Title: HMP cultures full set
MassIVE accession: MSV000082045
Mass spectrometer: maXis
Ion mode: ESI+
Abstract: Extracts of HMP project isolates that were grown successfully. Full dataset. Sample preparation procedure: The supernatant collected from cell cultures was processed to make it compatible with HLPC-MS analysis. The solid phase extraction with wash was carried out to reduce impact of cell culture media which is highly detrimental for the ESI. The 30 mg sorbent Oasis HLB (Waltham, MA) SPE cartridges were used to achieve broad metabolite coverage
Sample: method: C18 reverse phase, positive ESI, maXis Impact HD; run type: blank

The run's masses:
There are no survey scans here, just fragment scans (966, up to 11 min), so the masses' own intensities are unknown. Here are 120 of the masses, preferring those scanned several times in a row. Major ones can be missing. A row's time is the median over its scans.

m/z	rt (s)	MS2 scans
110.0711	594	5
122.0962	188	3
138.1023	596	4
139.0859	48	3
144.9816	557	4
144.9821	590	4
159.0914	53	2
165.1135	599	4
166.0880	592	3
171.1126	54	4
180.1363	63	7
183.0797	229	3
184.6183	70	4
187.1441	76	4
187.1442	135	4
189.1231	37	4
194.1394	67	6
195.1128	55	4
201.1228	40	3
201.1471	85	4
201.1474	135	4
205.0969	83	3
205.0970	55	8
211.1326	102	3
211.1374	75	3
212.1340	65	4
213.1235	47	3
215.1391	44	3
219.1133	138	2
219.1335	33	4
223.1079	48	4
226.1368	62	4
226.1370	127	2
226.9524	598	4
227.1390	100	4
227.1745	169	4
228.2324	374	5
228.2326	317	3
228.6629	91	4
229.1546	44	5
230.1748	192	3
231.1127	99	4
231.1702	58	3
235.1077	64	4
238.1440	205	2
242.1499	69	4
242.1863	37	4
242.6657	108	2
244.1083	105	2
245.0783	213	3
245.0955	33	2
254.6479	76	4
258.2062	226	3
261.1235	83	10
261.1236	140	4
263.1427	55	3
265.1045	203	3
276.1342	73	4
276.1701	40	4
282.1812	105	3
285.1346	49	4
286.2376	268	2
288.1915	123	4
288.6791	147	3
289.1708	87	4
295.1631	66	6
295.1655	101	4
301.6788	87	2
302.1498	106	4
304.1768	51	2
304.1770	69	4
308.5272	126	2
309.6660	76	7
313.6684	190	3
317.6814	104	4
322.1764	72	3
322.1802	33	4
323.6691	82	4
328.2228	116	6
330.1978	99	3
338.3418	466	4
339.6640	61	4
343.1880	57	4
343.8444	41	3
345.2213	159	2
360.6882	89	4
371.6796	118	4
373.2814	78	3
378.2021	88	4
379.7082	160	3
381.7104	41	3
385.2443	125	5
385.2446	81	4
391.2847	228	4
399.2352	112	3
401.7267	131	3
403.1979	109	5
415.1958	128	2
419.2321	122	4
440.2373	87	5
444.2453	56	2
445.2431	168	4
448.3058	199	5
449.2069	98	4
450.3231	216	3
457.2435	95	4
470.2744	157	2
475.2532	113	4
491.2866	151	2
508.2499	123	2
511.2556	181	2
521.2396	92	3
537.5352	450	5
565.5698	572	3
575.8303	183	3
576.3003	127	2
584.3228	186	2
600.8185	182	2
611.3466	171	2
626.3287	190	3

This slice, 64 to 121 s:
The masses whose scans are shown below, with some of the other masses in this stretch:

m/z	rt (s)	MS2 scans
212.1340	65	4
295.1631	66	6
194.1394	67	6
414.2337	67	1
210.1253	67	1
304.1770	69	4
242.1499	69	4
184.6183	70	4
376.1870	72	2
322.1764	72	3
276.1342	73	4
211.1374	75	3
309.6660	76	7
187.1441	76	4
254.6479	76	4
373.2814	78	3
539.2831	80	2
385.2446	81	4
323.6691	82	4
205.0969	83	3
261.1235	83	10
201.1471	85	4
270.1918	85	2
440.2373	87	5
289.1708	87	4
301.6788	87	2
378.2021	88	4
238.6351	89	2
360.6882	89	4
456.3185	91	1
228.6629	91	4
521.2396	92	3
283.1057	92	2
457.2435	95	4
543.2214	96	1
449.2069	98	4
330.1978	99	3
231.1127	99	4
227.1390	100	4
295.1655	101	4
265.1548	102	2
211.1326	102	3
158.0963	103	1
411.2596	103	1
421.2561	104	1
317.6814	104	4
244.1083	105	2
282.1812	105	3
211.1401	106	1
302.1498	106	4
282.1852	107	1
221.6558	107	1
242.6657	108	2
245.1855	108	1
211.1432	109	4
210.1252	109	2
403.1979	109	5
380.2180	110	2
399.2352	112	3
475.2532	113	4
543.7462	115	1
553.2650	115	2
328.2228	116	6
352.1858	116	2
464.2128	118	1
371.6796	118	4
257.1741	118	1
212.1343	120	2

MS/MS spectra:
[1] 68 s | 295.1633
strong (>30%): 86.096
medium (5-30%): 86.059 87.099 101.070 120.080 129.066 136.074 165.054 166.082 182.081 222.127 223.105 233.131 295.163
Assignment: [M+H]+ of C15H22N2O4; probably H-Tyr-Leu-OH, CC(C)CC(NC(=O)C(N)Cc1ccc(O)cc1)C(=O)O or a near isomer. Class: Carboxylic acids and derivatives. This scan alone may not settle the call.
Annotated peaks: 86.059: C4H8NO+ | 86.096: C5H12N+ | 101.070: C4H9N2O+ loss of C11H14O3 | 129.066: C5H9N2O2+ loss of C10H14O2 | 136.074: C8H10NO+ loss of C7H13NO3 | 165.054: C9H9O3+ loss of C6H14N2O | 182.081: C9H12NO3+ loss of C6H11NO | 223.105: C11H15N2O3+ loss of C4H8O | 295.163: precursor
Candidates for C15H22N2O4 [M+H]+, with the chance of each: H-Tyr-Leu-OH, CC(C)CC(NC(=O)C(N)Cc1ccc(O)cc1)C(=O)O, p=0.06 | H-Leu-Tyr-OH, CC(C)CC(N)C(=O)NC(Cc1ccc(O)cc1)C(=O)O, p=0.05 | H-Tyr-Ile-OH, CCC(C)C(NC(=O)C(N)Cc1ccc(O)cc1)C(=O)O, p=0.03 | none of these, p=0.86

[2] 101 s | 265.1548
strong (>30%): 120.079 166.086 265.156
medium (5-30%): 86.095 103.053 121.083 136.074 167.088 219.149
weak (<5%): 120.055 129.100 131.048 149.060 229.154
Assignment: Tentatively 2-(5-aminopentanoylamino)-3-phenylpropanoic acid, NCCCCC(=O)NC(Cc1ccccc1)C(=O)O or a related isomer (C14H20N2O3, [M+H]+). Class: Carboxylic acids and derivatives.
Annotated peaks: 86.095: C5H12N+ loss of C9H9NO3 | 103.053: C8H7+ loss of C6H14N2O3 | 131.048: C9H7O+ loss of C5H14N2O2 | 136.074: C8H10NO+ loss of C6H11NO2 | 166.086: C9H12NO2+ loss of C5H9NO | 219.149: C13H19N2O+ loss of CH2O2 | 265.156: precursor
Candidates for C14H20N2O3 [M+H]+, with the chance of each: 2-(5-aminopentanoylamino)-3-phenylpropanoic acid, NCCCCC(=O)NC(Cc1ccccc1)C(=O)O, p=0.23 | 2-(4-aminopentanoylamino)-3-phenylpropanoic acid, CC(N)CCC(=O)NC(Cc1ccccc1)C(=O)O, p=0.11 | 2-[(4-amino-2-methylbutanoyl)amino]-3-phenylpropanoic acid, CC(CCN)C(=O)NC(Cc1ccccc1)C(=O)O, p=0.04 | none of these, p=0.62

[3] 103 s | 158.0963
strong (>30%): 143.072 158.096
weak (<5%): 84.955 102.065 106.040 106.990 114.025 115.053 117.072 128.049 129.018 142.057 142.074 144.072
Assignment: Ion C11H12N+, likely [M+H]+ of C11H11N; structure open. This scan alone may not settle the call.
Annotated peaks: 115.053: C9H7+ loss of C2H5N | 128.049: C9H6N+ loss of C2H6 | 143.072: C10H9N+• | 158.096: precursor
Candidates for C11H11N [M+H]+, with the chance of each: 2,6-Dimethylquinoline, Cc1ccc2nc(C)ccc2c1, p=0.17 | none of these, p=0.83

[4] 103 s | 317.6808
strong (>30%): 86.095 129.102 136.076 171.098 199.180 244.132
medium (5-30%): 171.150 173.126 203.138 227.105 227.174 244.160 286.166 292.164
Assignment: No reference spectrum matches. Formula: undetermined. Fragments with one fitting formula: 86.095 C5H12N+. Often a marker: 86.095 (leucine or isoleucine immonium); isomers are possible.

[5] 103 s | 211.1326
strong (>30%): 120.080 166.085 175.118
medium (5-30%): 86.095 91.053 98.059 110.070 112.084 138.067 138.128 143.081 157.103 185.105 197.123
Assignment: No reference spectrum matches. Formula: undetermined. Fragments with one fitting formula: 91.053 C7H7+. Often a marker: 91.053 (benzyl or tropylium); isomers are possible.

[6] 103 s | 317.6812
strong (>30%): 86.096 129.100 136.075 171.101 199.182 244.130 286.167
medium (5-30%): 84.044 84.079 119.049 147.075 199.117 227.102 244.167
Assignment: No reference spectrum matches. Formula: undetermined. Fragments with one fitting formula: 86.096 C5H12N+, 84.044 C4H6NO+. Often a marker: 86.096 (leucine or isoleucine immonium); isomers are possible.

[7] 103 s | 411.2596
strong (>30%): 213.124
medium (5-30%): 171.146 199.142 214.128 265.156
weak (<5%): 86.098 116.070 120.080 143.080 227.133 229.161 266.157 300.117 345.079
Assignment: [M+H]+ of C20H34N4O5; probably CC(C)C(N)C(=O)NC(C(=O)N1CCCC1C(=O)N1CCCC1C(=O)O)C(C)C or a near isomer. Class: Polypeptides.
Annotated peaks: 116.070: C5H10NO2+ | 199.142: C10H19N2O2+ | 213.124: C13H15N3+•

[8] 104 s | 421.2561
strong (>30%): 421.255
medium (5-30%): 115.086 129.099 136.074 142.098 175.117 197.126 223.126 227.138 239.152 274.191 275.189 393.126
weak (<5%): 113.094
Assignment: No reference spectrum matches. Formula: undetermined. Fragments with one fitting formula: 115.086 C5H11N2O+.

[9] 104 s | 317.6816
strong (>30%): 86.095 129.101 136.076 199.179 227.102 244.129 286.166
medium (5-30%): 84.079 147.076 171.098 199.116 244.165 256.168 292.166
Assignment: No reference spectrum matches. Formula: undetermined. Fragments with one fitting formula: 86.095 C5H12N+. Often a marker: 86.095 (leucine or isoleucine immonium); isomers are possible.

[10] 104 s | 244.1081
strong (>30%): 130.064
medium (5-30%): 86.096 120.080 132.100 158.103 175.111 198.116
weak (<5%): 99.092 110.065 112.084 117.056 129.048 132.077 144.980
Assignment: Ion C13H14N3O2+, likely [M+H]+ of C13H13N3O2; structure open.
Annotated peaks: 130.064: C9H8N+ loss of C4H6N2O2

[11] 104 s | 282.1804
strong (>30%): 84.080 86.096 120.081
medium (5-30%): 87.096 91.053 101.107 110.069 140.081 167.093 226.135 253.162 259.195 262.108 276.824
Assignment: Elutes with scan 2, and the two masses fit one molecule, C14H20N2O3, as [M+H]+ there and [M+NH4]+ here. Without that clue: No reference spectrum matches. Formula: undetermined. Fragments with one fitting formula: 140.081 C6H10N3O+, 101.107 C5H13N2+, 86.096 C5H12N+, 84.080 C5H10N+. Often a marker: 86.096 (leucine or isoleucine immonium), 84.080 (lysine or pipecolate immonium); isomers are possible.

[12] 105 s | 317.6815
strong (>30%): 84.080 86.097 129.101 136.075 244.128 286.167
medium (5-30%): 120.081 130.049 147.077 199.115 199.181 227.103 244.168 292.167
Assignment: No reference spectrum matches. Formula: undetermined. Fragments with one fitting formula: 86.097 C5H12N+, 84.080 C5H10N+. Often a marker: 86.097 (leucine or isoleucine immonium), 84.080 (lysine or pipecolate immonium); isomers are possible.

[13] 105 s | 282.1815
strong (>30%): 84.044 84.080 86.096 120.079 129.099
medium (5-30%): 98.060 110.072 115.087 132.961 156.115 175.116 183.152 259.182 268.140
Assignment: Elutes with scan 2, and the two masses fit one molecule, C14H20N2O3, as [M+H]+ there and [M+NH4]+ here. The ion is then C14H24N3O3+.

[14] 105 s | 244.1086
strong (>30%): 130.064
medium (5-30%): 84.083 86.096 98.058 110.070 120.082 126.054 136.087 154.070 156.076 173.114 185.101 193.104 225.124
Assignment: Tentative composition C13H14N3O2+.
Annotated peaks: 110.070: C5H8N3+ loss of C8H6O2 | 126.054: C6H8NO2+ loss of C7H6N2 | 130.064: C9H8N+ loss of C4H6N2O2 | 136.087: C7H10N3+ loss of C6H4O2 | 156.076: C6H10N3O2+ loss of C7H4

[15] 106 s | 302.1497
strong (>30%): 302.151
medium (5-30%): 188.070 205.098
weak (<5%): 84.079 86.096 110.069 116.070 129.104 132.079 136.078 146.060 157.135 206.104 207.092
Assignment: Ion C16H20N3O3+, likely [M+H]+ of C16H19N3O3; structure open.

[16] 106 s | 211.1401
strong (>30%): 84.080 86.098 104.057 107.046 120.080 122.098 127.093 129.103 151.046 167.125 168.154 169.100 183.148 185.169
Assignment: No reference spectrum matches. Formula: undetermined. Fragments with one fitting formula: 129.103 C6H13N2O+, 84.080 C5H10N+. Often a marker: 84.080 (lysine or pipecolate immonium); isomers are possible.

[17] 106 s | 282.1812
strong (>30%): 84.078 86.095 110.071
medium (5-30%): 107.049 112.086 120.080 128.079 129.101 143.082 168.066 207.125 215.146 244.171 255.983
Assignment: Appears at about the same time as scan 2, and the two masses fit one molecule, C14H20N2O3, as [M+H]+ there and [M+NH4]+ here. So this ion is probably C14H24N3O3+.
Annotated peaks: 86.095: C5H12N+ loss of C9H12N2O3 | 107.049: C7H7O+ loss of C7H17N3O2 | 110.071: C5H8N3+ loss of C9H16O3 | 112.086: C5H10N3+ loss of C9H14O3 | 129.101: C6H13N2O+ loss of C8H11NO2

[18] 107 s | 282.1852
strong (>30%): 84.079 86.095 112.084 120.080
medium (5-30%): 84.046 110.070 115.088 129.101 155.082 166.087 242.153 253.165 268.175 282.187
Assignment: Tentative composition C19H24NO+. Much of the strong signal is not assigned to this ion.

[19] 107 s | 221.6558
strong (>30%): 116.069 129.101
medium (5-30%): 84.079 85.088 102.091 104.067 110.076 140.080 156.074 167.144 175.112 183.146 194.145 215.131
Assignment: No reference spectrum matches. Formula: undetermined.

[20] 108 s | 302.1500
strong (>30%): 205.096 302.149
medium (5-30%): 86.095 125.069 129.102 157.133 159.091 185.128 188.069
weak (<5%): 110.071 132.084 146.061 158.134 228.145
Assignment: Tentatively prolyltryptophan, O=C(O)C(Cc1c[nH]c2ccccc12)NC(=O)C1CCCN1 or a related isomer (C16H19N3O3, [M+H]+). Class: Carboxylic acids and derivatives.
Annotated peaks: 86.095: C5H12N+ | 110.071: C5H8N3+ loss of C11H12O3 | 125.069: C6H9N2O+ loss of C10H11NO2 | 129.102: C6H13N2O+ loss of C10H7NO2 | 159.091: C10H11N2+ loss of C6H9NO3 | 188.069: C11H10NO2+ loss of C5H10N2O | 205.096: C11H13N2O2+ loss of C5H7NO | 302.149: precursor
Candidates for C16H19N3O3 [M+H]+, with the chance of each: prolyltryptophan, O=C(O)C(Cc1c[nH]c2ccccc12)NC(=O)C1CCCN1, p=0.41 | none of these, p=0.59

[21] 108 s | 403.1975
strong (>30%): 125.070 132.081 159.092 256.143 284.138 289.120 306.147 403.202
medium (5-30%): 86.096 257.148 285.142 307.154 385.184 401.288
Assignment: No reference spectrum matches. Tentative formulas, best first: C20H27N4O5+ 0.43. Mass differences fit H2O to 385.184. Fragments with one fitting formula: 132.081 C9H10N+, 86.096 C5H12N+. Often a marker: 86.096 (leucine or isoleucine immonium); isomers are possible.

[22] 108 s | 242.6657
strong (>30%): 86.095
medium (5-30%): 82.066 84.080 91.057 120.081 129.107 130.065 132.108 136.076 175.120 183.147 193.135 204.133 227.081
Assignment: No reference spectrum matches. Formula: undetermined.

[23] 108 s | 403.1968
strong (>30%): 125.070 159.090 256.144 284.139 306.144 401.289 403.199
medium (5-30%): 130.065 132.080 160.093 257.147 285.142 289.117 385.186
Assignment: Tentatively CC(O)C(NC(=O)C(Cc1c[nH]c2ccccc12)NC(=O)C1CCCN1)C(=O)O or a related isomer (C20H26N4O5, [M+H]+).
Annotated peaks: 125.070: C6H9N2O+ | 130.065: C9H8N+ | 132.080: C9H10N+ | 159.090: C10H11N2+ | 256.144: C15H18N3O+ loss of C5H9NO4 | 289.117: C15H17N2O4+ loss of C5H10N2O | 385.186: C20H25N4O4+ loss of H2O | 403.199: precursor

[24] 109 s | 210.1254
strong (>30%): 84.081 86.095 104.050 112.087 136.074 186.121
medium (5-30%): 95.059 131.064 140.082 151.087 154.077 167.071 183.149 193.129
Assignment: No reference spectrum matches. Formula: undetermined. Fragments with one fitting formula: 86.095 C5H12N+, 84.081 C5H10N+. Often a marker: 86.095 (leucine or isoleucine immonium), 84.081 (lysine or pipecolate immonium); isomers are possible.

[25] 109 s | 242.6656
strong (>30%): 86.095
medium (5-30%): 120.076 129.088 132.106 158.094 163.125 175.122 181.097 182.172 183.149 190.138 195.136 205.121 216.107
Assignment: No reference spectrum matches. Formula: undetermined.

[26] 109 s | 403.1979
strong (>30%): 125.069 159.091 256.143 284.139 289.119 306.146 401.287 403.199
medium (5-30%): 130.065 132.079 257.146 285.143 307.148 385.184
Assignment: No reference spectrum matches. Formula: undetermined. Mass differences fit H2O to 385.184. Fragments with one fitting formula: 130.065 C9H8N+. Often a marker: 130.065 (indole methylene); isomers are possible.

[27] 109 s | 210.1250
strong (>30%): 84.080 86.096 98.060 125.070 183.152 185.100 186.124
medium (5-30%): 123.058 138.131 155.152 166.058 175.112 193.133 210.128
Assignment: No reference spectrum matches. Formula: undetermined. Fragments with one fitting formula: 98.060 C5H8NO+, 86.096 C5H12N+, 84.080 C5H10N+. Often a marker: 86.096 (leucine or isoleucine immonium), 84.080 (lysine or pipecolate immonium); isomers are possible.

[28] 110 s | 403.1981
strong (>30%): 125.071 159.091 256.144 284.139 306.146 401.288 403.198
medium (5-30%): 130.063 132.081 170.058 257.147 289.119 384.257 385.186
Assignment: Ion formula C20H27N4O5+; adduct and structure open. Class: Carboxylic acids and derivatives.
Annotated peaks: 125.071: C6H9N2O+ | 132.081: C9H10N+ | 159.091: C10H11N2+ | 256.144: C15H18N3O+ loss of C5H9NO4 | 284.139: C16H18N3O2+ loss of C4H9NO3 | 289.119: C18H15N3O+• | 385.186: C20H25N4O4+ loss of H2O | 403.198: precursor

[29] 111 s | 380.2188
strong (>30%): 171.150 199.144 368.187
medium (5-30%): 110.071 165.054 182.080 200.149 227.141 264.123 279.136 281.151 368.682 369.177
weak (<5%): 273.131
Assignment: Tentative composition C19H30N3O5+. This scan alone may not settle the call.

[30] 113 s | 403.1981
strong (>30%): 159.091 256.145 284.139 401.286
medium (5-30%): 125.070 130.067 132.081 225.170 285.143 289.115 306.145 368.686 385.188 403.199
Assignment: Ion formula C20H27N4O5+; adduct and structure open.
Annotated peaks: 125.070: C6H9N2O+ | 132.081: C9H10N+ | 159.091: C10H11N2+ | 225.170: C11H21N4O+ loss of C9H6O4 | 256.145: C17H20O2+• | 289.115: C15H17N2O4+ loss of C5H10N2O | 385.188: C20H25N4O4+ loss of H2O | 403.199: precursor

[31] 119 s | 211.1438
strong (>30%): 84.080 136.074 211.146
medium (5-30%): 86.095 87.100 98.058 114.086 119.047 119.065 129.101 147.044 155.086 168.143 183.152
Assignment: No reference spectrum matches. Tentative formulas, best first: C11H19N2O2+ 0.09. Fragments with one fitting formula: 84.080 C5H10N+. Often a marker: 84.080 (lysine or pipecolate immonium); isomers are possible.

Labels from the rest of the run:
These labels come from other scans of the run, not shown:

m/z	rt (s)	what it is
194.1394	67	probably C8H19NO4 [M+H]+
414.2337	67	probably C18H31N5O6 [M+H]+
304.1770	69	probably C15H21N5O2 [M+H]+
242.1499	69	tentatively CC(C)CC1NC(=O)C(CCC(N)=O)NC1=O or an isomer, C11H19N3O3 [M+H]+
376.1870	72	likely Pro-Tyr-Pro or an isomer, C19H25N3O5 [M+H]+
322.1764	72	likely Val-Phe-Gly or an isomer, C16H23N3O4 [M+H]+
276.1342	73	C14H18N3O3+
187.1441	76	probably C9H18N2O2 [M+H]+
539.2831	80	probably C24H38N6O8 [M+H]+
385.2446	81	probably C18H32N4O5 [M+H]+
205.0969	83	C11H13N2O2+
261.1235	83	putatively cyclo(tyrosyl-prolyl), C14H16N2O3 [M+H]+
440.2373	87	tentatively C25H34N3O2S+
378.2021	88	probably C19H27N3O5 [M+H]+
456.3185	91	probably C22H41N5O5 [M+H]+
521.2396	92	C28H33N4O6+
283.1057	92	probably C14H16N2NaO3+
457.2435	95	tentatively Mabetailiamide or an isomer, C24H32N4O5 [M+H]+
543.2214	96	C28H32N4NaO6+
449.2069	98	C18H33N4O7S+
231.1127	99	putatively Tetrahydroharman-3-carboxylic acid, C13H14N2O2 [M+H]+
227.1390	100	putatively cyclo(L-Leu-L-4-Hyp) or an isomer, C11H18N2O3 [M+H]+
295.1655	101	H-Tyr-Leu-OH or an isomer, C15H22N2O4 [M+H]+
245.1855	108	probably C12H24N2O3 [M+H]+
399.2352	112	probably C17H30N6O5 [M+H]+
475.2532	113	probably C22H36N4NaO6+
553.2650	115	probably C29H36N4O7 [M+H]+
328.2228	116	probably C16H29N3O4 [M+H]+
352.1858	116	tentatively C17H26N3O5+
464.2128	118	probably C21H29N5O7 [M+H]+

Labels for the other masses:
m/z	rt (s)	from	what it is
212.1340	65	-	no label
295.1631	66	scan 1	likely H-Tyr-Leu-OH or an isomer, C15H22N2O4 [M+H]+
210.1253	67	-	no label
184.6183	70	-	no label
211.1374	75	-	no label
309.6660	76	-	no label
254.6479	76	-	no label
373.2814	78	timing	probably [2M+H]+ of the molecule that gives 187.1441 (C9H18N2O2)
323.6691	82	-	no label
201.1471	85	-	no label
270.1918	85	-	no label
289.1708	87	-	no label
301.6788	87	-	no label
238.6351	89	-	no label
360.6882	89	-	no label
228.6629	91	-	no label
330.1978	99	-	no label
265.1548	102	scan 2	tentatively 2-(5-aminopentanoylamino)-3-phenylpropanoic acid or an isomer, C14H20N2O3 [M+H]+
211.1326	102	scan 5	no label
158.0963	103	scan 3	probably C11H11N [M+H]+
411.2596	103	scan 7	likely CC(C)C(N)C(=O)NC(C(=O)N1CCCC1C(=O)N1CCCC1C(=O)O)C(C)C or an isomer, C20H34N4O5 [M+H]+
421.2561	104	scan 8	no label
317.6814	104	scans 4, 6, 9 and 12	no label
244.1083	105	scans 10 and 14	probably C13H13N3O2 [M+H]+
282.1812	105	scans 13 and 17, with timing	probably [M+NH4]+ of the molecule that gives 265.1548 (C14H20N2O3)
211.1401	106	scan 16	no label
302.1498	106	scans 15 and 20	tentatively prolyltryptophan or an isomer, C16H19N3O3 [M+H]+
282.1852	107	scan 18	tentatively C19H24NO+ (the spectrum may be mixed)
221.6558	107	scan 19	no label
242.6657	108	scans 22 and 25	no label
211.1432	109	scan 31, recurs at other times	no label (perhaps background, or a peak's tail)
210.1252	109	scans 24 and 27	no label
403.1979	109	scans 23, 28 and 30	tentatively CC(O)C(NC(=O)C(Cc1c[nH]c2ccccc12)NC(=O)C1CCCN1)C(=O)O or an isomer, C20H26N4O5 [M+H]+
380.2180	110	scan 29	tentatively C19H30N3O5+
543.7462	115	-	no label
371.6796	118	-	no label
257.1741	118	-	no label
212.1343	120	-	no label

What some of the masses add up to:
- At 76 s, 2 masses probably come from one molecule, C9H18N2O2: 187.1441 [M+H]+ and 373.2814 [2M+H]+.
- At 102 s, 2 masses probably come from one molecule, tentatively 2-(5-aminopentanoylamino)-3-phenylpropanoic acid or an isomer (C14H20N2O3): 265.1548 [M+H]+ and 282.1812 [M+NH4]+.